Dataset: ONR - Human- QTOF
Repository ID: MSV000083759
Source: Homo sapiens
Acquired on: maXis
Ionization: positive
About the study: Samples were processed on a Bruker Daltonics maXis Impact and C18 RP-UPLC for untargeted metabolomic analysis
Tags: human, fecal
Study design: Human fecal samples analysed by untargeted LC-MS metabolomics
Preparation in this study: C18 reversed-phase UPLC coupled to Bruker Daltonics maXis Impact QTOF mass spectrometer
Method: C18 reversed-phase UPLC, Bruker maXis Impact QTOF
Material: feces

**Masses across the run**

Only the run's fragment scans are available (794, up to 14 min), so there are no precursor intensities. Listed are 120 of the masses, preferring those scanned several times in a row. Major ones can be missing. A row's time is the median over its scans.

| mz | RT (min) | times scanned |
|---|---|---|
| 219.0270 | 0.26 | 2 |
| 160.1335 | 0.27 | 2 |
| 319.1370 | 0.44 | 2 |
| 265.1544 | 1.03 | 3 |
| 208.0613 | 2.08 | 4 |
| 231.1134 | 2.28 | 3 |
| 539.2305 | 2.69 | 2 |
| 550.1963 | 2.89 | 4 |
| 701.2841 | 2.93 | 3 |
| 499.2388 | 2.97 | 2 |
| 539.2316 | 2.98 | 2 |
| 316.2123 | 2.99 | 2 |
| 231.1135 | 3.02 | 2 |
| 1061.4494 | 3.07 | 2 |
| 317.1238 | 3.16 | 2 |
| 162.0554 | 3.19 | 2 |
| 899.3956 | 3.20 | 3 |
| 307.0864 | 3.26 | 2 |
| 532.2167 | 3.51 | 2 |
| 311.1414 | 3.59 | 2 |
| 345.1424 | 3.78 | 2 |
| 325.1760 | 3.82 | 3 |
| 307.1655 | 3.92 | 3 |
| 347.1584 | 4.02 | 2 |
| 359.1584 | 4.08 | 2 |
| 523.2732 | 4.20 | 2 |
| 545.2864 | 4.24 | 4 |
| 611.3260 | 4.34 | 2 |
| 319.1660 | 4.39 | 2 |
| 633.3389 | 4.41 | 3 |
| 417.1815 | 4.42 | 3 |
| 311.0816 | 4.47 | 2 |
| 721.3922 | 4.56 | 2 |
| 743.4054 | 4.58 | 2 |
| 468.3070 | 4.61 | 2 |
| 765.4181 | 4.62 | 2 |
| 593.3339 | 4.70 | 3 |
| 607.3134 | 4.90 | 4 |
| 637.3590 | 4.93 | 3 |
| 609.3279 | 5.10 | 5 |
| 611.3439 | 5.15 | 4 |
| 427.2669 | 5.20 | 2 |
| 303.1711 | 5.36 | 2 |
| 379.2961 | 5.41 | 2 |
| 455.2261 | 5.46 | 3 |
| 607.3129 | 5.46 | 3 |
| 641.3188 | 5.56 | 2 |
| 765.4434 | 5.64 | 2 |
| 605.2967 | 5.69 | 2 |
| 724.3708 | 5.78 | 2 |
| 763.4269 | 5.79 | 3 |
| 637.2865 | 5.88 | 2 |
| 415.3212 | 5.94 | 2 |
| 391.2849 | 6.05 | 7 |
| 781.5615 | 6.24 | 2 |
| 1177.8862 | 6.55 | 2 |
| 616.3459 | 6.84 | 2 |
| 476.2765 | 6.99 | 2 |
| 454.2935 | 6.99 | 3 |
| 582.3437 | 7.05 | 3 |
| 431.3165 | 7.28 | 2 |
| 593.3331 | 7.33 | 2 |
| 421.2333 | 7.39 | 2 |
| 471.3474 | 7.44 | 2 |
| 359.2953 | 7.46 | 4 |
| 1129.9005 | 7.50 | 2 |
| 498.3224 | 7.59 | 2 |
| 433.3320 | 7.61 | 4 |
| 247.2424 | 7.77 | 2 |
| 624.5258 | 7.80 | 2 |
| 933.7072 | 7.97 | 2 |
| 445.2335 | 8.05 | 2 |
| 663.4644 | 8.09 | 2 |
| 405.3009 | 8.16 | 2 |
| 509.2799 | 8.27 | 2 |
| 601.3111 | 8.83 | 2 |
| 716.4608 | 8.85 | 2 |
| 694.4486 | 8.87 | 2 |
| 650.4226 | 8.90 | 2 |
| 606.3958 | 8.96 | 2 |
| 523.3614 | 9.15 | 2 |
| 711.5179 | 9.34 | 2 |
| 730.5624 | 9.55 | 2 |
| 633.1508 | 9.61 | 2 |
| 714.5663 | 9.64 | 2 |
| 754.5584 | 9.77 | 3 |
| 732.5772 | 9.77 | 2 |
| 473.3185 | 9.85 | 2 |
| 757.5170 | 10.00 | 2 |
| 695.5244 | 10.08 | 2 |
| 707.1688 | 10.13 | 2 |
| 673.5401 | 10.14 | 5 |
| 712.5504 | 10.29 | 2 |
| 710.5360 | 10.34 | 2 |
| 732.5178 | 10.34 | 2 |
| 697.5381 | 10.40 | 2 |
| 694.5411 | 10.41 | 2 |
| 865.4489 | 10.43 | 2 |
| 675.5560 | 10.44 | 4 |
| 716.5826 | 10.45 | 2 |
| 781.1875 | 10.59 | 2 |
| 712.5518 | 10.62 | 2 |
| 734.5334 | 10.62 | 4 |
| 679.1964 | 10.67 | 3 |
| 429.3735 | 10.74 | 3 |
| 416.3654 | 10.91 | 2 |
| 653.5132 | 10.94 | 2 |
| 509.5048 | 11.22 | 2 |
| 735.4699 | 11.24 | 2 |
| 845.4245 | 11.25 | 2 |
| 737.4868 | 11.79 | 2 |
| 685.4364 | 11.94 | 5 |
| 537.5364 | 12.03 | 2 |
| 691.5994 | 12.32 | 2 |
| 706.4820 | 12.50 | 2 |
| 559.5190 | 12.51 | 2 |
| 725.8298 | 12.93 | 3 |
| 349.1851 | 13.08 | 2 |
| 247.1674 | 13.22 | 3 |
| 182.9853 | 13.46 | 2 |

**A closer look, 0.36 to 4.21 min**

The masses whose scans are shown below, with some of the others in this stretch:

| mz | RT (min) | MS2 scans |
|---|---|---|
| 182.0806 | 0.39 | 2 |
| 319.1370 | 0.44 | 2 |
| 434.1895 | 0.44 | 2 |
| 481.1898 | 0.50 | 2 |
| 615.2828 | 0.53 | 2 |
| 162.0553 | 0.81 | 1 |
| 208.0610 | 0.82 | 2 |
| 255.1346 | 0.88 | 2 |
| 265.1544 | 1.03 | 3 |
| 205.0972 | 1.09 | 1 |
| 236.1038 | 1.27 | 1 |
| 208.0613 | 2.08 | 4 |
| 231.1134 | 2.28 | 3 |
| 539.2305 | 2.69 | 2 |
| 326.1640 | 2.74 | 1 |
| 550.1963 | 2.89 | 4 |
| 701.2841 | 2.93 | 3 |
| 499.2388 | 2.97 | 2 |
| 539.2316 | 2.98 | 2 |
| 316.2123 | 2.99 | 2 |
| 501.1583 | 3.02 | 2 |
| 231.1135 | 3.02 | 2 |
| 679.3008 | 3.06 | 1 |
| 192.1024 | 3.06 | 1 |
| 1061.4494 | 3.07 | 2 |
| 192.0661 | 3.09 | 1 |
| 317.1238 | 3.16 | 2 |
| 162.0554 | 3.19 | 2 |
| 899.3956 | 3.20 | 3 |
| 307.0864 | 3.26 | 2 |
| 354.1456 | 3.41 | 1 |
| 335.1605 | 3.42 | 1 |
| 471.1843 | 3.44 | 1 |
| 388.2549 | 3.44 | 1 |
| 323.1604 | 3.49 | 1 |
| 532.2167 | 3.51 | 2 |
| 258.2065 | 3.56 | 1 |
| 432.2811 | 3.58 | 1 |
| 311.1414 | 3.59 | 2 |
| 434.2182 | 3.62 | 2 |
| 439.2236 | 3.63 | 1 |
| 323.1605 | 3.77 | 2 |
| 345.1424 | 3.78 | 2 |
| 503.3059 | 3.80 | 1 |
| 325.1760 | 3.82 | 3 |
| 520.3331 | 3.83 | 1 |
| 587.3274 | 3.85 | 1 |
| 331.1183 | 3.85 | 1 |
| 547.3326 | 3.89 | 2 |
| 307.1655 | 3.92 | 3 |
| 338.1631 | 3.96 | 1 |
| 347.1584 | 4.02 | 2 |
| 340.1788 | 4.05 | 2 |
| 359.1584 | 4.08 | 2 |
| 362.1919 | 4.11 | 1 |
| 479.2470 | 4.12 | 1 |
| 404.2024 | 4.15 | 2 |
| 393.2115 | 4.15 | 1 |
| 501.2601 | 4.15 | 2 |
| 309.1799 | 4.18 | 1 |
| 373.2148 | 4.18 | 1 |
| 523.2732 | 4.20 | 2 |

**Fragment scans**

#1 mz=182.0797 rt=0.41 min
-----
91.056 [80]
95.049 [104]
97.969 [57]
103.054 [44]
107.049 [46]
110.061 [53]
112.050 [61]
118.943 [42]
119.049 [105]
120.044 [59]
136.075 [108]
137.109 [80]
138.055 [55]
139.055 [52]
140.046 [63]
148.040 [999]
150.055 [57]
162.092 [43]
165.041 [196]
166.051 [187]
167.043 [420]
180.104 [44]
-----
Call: Losses from the precursor: CH2O2 to 136.075. Fragments with one fitting formula: 140.046 C5H6N3O2+, 138.055 C7H8NO2+. No formula scored well. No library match.

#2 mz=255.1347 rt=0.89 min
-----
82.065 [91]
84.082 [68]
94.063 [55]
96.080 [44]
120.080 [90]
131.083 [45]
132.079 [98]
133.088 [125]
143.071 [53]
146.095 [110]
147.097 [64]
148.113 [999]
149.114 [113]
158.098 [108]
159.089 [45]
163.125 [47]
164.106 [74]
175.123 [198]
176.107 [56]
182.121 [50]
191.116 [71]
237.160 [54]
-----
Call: Likely formula C12H18N2O4 ([M+H]+, ion C12H19N2O4+). Confidence 0.89.
Peak assignments:
176.107 C11H14NO+ loss of CH5NO3
175.123 C11H15N2+ loss of CH4O4
148.113 C10H14N+ loss of C2H5NO4
143.071 C7H11O3+ loss of C5H8N2O
96.080 C6H10N+ loss of C6H9NO4
84.082 C5H10N+ loss of C7H9NO4
82.065 C5H8N+ loss of C7H11NO4

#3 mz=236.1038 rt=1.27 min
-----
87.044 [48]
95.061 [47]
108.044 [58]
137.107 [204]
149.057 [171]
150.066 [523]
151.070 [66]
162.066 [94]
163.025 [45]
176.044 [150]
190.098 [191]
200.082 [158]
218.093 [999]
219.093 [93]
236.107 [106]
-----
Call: Likely formula C11H13N3O3 ([M+H]+, ion C11H14N3O3+). Confidence 1.00.
Structure candidates for C11H13N3O3 [M+H]+, most likely first:
O=C(O)CCCNc1nc2ccc(O)cc2[nH]1 (in silico) 0.18
other 0.82
Peak assignments:
218.093 C11H12N3O2+ loss of H2O
200.082 C11H10N3O+ loss of 2 H2O
190.098 C10H12N3O+ loss of CH2O2
162.066 C8H8N3O+ loss of C3H6O2
150.066 C7H8N3O+ loss of C4H6O2
137.107 C8H13N2+ loss of C3HNO3
108.044 C6H6NO+ loss of C5H8N2O2
95.061 C5H7N2+ loss of C6H7NO3
87.044 C4H7O2+ loss of C7H7N3O

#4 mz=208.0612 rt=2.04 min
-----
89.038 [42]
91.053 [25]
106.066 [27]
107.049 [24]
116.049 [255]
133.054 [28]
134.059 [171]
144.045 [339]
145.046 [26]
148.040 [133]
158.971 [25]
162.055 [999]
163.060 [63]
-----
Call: Losses from the precursor: CH2O2 to 162.055, C2H4O2 to 148.040, CH2O2 + H2O to 144.045. Candidate ion formulas, none certain: C10H10NO4+, score 0.92. Top candidate: [M+H]+ of C10H9NO4. If C10H10NO4+: fragment formulas: 162.055 C9H8NO2+, 148.040 C8H6NO2+, 144.045 C9H6NO+, 89.038 C7H5+. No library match.

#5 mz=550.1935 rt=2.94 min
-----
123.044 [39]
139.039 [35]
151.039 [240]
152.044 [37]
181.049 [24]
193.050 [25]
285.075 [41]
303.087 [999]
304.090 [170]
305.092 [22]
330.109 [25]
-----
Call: Ion formula probably C26H32NO12+. This ion alone may not settle the call. Confidence 0.53.
Peak assignments:
303.087 C16H15O6+
151.039 C8H7O3+

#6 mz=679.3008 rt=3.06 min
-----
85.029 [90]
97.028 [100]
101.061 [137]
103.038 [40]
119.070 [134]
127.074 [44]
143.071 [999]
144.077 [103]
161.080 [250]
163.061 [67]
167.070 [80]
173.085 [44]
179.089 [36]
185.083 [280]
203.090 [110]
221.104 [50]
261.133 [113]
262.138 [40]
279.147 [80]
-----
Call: Fragments with one fitting formula: 163.061 C6H11O5+, 143.071 C7H11O3+, 119.070 C5H11O3+, 85.029 C4H5O2+. No formula scored well. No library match.

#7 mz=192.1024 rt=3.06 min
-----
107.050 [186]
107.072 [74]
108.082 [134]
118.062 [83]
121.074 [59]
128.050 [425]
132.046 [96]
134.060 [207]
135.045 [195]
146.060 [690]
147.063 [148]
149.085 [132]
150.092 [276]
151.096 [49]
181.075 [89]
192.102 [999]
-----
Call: The ion is C11H14NO2+. Confidence 1.00.
Peak assignments:
192.102 C11H14NO2+ precursor
150.092 C9H12NO+ loss of C2H2O
146.060 C9H8NO+ loss of C2H6O
135.045 C8H7O2+ loss of C3H7N
134.060 C8H8NO+ loss of C3H6O
128.050 C9H6N+
107.050 C7H7O+ loss of C4H7NO

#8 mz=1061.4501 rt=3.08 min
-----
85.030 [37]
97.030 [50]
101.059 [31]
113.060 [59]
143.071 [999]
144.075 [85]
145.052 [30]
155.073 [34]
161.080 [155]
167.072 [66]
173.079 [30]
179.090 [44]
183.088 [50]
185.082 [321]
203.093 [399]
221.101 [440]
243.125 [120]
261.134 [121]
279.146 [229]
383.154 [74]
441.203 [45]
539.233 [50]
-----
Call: Fragments with one fitting formula: 143.071 C7H11O3+, 113.060 C6H9O2+. No formula scored well. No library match.

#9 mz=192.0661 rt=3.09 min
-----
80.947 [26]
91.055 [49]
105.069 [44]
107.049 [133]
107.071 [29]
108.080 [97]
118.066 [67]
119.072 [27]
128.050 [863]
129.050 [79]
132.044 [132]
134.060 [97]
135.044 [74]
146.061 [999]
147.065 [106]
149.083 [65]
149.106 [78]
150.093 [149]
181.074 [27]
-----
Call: Ion formula probably C10H10NO3+. This ion alone may not settle the call. Confidence 0.87.
Peak assignments:
146.061 C9H8NO+ loss of CH2O2
135.044 C8H7O2+ loss of C2H3NO
134.060 C8H8NO+ loss of C2H2O2
132.044 C8H6NO+ loss of C2H4O2
128.050 C9H6N+ loss of CH2O2 + H2O
118.066 C8H8N+ loss of C2H2O3
107.049 C7H7O+ loss of C3H3NO2
105.069 C8H9+ loss of C2HNO3
91.055 C7H7+ loss of C3H3NO3

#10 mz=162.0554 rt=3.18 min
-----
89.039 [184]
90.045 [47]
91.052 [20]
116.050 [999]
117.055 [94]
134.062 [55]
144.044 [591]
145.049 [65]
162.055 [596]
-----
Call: Likely formula C9H7NO2 ([M+H]+, ion C9H8NO2+). Confidence 0.99.
Peak assignments:
162.055 C9H8NO2+ precursor
144.044 C9H6NO+ loss of H2O
116.050 C8H6N+ loss of CH2O2
89.039 C7H5+ loss of C2H3NO2

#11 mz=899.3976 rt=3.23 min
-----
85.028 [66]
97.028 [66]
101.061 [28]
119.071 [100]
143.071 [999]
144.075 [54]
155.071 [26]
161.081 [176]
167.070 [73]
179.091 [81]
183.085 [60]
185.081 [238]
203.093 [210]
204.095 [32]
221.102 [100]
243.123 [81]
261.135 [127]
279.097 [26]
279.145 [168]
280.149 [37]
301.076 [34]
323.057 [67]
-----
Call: Fragments with one fitting formula: 143.071 C7H11O3+, 119.071 C5H11O3+. No formula scored well. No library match.

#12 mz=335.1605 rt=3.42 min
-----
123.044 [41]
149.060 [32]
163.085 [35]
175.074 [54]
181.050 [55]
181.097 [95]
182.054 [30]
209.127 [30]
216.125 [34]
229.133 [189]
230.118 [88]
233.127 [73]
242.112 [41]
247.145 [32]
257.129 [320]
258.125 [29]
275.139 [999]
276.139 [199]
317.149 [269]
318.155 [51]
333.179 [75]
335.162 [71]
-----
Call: The ion is C17H23N2O5+. Confidence 0.99.
Peak assignments:
335.162 C17H23N2O5+ precursor
317.149 C17H21N2O4+ loss of H2O
275.139 C15H19N2O3+ loss of C2H4O2
257.129 C15H17N2O2+ loss of C2H6O3
230.118 C14H16NO2+ loss of C3H7NO3
229.133 C14H17N2O+ loss of C3H6O4
181.050 C9H9O4+ loss of C8H14N2O
123.044 C7H7O2+

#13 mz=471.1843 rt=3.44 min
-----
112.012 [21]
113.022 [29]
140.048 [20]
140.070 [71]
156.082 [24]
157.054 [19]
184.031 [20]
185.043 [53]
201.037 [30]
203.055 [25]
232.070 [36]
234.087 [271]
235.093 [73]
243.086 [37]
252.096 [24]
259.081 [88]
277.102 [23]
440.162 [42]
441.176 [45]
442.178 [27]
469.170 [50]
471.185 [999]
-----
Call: Likely formula C20H32O11 ([M+Na]+, ion C20H32NaO11+). Confidence 0.93.
Structure candidates for C20H32O11 [M+Na]+, most likely first:
COc1cc(CCCO)cc(OC)c1OC(CO)COC1OC(CO)C(O)C(O)C1O (in silico) 0.19
COc1cc(OC(CO)COC2OC(CO)C(O)C(O)C2O)c(OC)cc1CCCO 0.13
other 0.68
Peak assignments:
471.185 C20H32NaO11+ precursor
259.081 C11H15O7+
234.087 C11H15NaO4+•
201.037 C6H10NaO6+
185.043 C6H10NaO5+
113.022 C3H6NaO3+

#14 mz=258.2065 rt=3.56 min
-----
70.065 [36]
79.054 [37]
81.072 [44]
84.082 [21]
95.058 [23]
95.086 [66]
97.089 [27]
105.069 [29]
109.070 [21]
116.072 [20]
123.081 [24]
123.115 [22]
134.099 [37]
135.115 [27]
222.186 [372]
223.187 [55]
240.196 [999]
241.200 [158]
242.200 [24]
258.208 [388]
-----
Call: Likely formula C14H27NO3 ([M+H]+, ion C14H28NO3+). Confidence 0.93.
Structure candidates for C14H27NO3 [M+H]+, most likely first:
CC1NC(CCCCCCCC(=O)O)CCC1O 0.21
other 0.79
Peak assignments:
258.208 C14H28NO3+ precursor
240.196 C14H26NO2+ loss of H2O
222.186 C14H24NO+ loss of 2 H2O
95.086 C7H11+ loss of C7H17NO3

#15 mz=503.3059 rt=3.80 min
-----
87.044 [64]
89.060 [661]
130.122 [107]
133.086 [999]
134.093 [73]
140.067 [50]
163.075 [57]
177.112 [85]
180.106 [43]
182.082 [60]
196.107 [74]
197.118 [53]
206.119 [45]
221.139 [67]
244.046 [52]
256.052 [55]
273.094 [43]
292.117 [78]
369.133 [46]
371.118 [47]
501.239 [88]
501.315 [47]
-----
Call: Likely undecaethylene glycol, OCCOCCOCCOCCOCCOCCOCCOCCOCCOCCOCCO (C22H46O12, [M+H]+). Confidence 0.85.
Structure candidates for C22H46O12 [M+H]+, most likely first:
undecaethylene glycol, OCCOCCOCCOCCOCCOCCOCCOCCOCCOCCOCCO 0.85
other 0.15
Peak assignments:
221.139 C10H21O5+
197.118 C11H17O3+
177.112 C8H17O4+
163.075 C10H11O2+
133.086 C6H13O3+
89.060 C4H9O2+
87.044 C4H7O2+

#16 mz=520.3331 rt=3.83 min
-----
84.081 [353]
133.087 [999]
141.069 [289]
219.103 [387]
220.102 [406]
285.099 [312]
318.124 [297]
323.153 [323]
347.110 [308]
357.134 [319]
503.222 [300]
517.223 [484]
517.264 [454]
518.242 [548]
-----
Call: Elutes with scan 15, and together they fit one molecule, C22H46O12, as [M+H]+ there and [M+NH4]+ here. The ion is then C22H50NO12+.

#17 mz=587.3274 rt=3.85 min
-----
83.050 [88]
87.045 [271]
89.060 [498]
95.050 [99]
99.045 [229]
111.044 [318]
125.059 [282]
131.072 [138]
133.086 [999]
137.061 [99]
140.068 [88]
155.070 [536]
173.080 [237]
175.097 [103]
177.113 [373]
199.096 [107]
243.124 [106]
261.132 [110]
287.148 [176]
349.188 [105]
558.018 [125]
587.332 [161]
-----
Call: Ion formula probably C26H51O14+. Confidence 0.73.
Peak assignments:
587.332 C26H51O14+ precursor
243.124 C12H19O5+
199.096 C10H15O4+
177.113 C8H17O4+
175.097 C8H15O4+
173.080 C8H13O4+
155.070 C8H11O3+
137.061 C8H9O2+
133.086 C6H13O3+
125.059 C7H9O2+
111.044 C6H7O2+
95.050 C6H7O+
89.060 C4H9O2+
87.045 C4H7O2+
83.050 C5H7O+

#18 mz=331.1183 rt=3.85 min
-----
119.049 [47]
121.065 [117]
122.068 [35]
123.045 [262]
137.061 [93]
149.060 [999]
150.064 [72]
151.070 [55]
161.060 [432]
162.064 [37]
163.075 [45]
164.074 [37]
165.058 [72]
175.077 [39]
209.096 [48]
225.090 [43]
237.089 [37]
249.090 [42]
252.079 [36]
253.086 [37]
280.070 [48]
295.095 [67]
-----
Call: Likely formula C18H18O6 ([M+H]+, ion C18H19O6+). Confidence 0.93.
Structure candidates for C18H18O6 [M+H]+, most likely first:
3,4-bis[(3,4-dihydroxyphenyl)methyl]oxolan-2-one, O=C1OCC(Cc2ccc(O)c(O)c2)C1Cc1ccc(O)c(O)c1 0.13
O=C1OCC(Cc2cc(O)cc(O)c2)C1Cc1cc(O)cc(O)c1 (in silico) 0.06
other 0.81
Peak assignments:
209.096 C15H13O+ loss of C3H6O5
161.060 C10H9O2+ loss of C8H10O4
149.060 C9H9O2+ loss of C9H10O4
123.045 C7H7O2+
121.065 C8H9O+
119.049 C8H7O+

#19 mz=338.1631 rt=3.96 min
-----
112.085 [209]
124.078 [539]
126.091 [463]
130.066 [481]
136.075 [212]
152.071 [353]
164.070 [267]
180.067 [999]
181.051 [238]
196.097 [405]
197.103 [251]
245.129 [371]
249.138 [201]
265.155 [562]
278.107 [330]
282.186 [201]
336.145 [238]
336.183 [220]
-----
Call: Fragments with one fitting formula: 152.071 C8H10NO2+, 130.066 C9H8N+. Often a marker: 130.066 (indole methylene); isomers are possible. No formula scored well. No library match.

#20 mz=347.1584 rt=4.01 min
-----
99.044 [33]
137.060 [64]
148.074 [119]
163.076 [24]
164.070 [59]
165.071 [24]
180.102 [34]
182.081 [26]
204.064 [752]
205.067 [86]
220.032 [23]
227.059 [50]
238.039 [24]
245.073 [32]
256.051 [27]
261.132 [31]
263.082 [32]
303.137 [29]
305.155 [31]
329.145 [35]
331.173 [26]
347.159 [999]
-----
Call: Ion formula probably C16H24N2NaO5+. Confidence 0.55.
Peak assignments:
347.159 C16H24N2NaO5+ precursor
204.064 C9H11NNaO3+ loss of C7H13NO2
180.102 C10H14NO2+ loss of C6H10NNaO3
164.070 C9H10NO2+ loss of C7H14NNaO3
148.074 C7H11NNaO+ loss of C9H13NO4
137.060 C8H9O2+
99.044 C5H7O2+

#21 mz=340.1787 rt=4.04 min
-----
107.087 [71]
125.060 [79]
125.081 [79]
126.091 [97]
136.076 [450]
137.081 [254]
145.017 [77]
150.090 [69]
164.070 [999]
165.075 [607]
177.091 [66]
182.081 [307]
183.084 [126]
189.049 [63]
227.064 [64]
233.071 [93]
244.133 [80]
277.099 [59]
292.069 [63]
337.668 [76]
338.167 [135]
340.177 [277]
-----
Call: Fragments with one fitting formula: 136.076 C8H10NO+, 126.091 C7H12NO+, 125.060 C7H9O2+. Often a marker: 136.076 (tyrosine immonium); isomers are possible. No formula scored well. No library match.

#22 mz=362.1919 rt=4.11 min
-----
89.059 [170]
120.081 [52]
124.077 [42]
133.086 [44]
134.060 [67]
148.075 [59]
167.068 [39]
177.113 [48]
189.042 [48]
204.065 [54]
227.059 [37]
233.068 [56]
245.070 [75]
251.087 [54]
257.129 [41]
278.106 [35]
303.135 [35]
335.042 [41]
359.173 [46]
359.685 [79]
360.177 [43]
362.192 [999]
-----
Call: Fragments with one fitting formula: 133.086 C6H13O3+, 124.077 C7H10NO+, 120.081 C8H10N+. Often a marker: 133.086 (polyethylene glycol unit), 120.081 (phenylalanine immonium); isomers are possible. No formula scored well. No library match.

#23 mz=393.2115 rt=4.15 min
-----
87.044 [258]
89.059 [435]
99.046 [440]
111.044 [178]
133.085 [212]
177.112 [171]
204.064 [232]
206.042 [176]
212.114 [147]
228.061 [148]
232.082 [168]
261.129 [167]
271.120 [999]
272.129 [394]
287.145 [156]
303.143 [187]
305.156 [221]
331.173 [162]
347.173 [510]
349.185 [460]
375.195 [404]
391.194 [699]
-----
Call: Fragments with one fitting formula: 87.044 C4H7O2+. No formula scored well. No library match.

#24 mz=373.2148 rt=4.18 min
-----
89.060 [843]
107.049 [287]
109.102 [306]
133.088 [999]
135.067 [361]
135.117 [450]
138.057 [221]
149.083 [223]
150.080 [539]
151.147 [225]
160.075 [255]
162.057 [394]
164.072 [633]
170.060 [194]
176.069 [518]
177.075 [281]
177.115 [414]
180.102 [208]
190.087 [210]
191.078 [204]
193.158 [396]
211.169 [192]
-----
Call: Fragments with one fitting formula: 149.083 C7H9N4+, 135.117 C10H15+, 135.067 C6H7N4+, 89.060 C4H9O2+. Often a marker: 89.060 (polyethylene glycol unit); isomers are possible. No formula scored well. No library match.

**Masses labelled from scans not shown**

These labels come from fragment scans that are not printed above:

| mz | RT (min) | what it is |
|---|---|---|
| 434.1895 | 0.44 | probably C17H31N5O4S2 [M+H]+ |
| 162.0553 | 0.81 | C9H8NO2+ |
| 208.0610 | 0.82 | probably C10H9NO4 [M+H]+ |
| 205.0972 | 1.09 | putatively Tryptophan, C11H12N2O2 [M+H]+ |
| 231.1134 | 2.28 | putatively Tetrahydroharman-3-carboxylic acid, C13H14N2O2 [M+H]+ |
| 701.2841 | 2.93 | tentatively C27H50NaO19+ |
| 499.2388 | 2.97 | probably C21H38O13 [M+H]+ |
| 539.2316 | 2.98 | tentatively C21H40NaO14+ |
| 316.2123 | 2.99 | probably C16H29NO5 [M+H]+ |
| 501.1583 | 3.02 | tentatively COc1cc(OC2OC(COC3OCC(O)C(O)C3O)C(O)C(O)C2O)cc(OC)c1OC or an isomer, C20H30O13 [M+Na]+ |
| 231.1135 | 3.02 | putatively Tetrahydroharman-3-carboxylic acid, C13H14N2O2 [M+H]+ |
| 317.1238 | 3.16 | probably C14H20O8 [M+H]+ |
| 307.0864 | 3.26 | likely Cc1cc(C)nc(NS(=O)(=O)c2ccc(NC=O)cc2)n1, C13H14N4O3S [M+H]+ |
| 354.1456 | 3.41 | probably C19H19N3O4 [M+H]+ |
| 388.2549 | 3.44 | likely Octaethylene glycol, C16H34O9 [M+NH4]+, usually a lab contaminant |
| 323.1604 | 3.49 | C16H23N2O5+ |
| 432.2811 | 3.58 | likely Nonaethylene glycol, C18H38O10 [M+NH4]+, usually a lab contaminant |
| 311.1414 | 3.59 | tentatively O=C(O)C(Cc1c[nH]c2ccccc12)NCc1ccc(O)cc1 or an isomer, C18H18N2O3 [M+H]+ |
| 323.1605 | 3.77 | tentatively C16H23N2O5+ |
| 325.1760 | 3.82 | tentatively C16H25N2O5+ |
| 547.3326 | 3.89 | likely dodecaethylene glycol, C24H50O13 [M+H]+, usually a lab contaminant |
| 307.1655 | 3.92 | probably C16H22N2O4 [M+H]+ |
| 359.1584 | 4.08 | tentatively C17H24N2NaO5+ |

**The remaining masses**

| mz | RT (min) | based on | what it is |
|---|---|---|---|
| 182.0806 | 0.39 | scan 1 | unknown |
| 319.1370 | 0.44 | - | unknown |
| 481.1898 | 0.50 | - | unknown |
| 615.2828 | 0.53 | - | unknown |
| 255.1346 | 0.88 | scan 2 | probably C12H18N2O4 [M+H]+ |
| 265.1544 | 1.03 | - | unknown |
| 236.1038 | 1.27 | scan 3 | probably C11H13N3O3 [M+H]+ |
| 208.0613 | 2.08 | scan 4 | unknown |
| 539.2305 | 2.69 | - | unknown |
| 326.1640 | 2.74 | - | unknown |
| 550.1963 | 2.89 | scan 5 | tentatively C26H32NO12+ |
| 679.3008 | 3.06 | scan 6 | unknown |
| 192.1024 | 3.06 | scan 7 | C11H14NO2+ |
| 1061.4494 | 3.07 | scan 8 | unknown |
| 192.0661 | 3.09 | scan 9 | tentatively C10H10NO3+ |
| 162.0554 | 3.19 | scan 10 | probably C9H7NO2 [M+H]+ |
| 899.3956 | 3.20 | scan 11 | unknown |
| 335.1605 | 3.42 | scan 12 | C17H23N2O5+ |
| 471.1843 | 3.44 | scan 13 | probably C20H32O11 [M+Na]+ |
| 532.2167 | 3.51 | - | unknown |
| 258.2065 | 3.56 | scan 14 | probably C14H27NO3 [M+H]+ |
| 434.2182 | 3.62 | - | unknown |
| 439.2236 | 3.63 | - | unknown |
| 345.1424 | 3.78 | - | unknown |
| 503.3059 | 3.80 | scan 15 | likely undecaethylene glycol, C22H46O12 [M+H]+, usually a lab contaminant |
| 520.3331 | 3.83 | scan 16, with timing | probably [M+NH4]+ of the molecule that gives 503.3059 (likely undecaethylene glycol), usually a lab contaminant |
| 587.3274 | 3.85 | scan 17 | tentatively C26H51O14+ |
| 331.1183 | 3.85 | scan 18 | probably C18H18O6 [M+H]+ |
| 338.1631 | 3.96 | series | probably a PEG-type polymer or detergent, one of a series with steps of C2H4O |
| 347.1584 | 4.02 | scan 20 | tentatively C16H24N2NaO5+ |
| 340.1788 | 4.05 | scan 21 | unknown |
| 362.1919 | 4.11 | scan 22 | unknown |
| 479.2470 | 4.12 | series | probably a PEG-type polymer or detergent, one of a series with steps of C2H4O |
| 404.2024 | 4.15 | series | probably a PEG-type polymer or detergent, one of a series with steps of C2H4O |
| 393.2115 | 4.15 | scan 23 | unknown |
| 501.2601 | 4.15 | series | probably a PEG-type polymer or detergent, one of a series with steps of C2H4O |
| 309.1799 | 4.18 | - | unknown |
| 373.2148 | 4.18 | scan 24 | unknown |
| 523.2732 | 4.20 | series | probably a PEG-type polymer or detergent, one of a series with steps of C2H4O |

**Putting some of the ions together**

- At 3.80 min, 2 masses probably come from one molecule, likely undecaethylene glycol (C22H46O12), usually a lab contaminant: 503.3059 [M+H]+ and 520.3331 [M+NH4]+.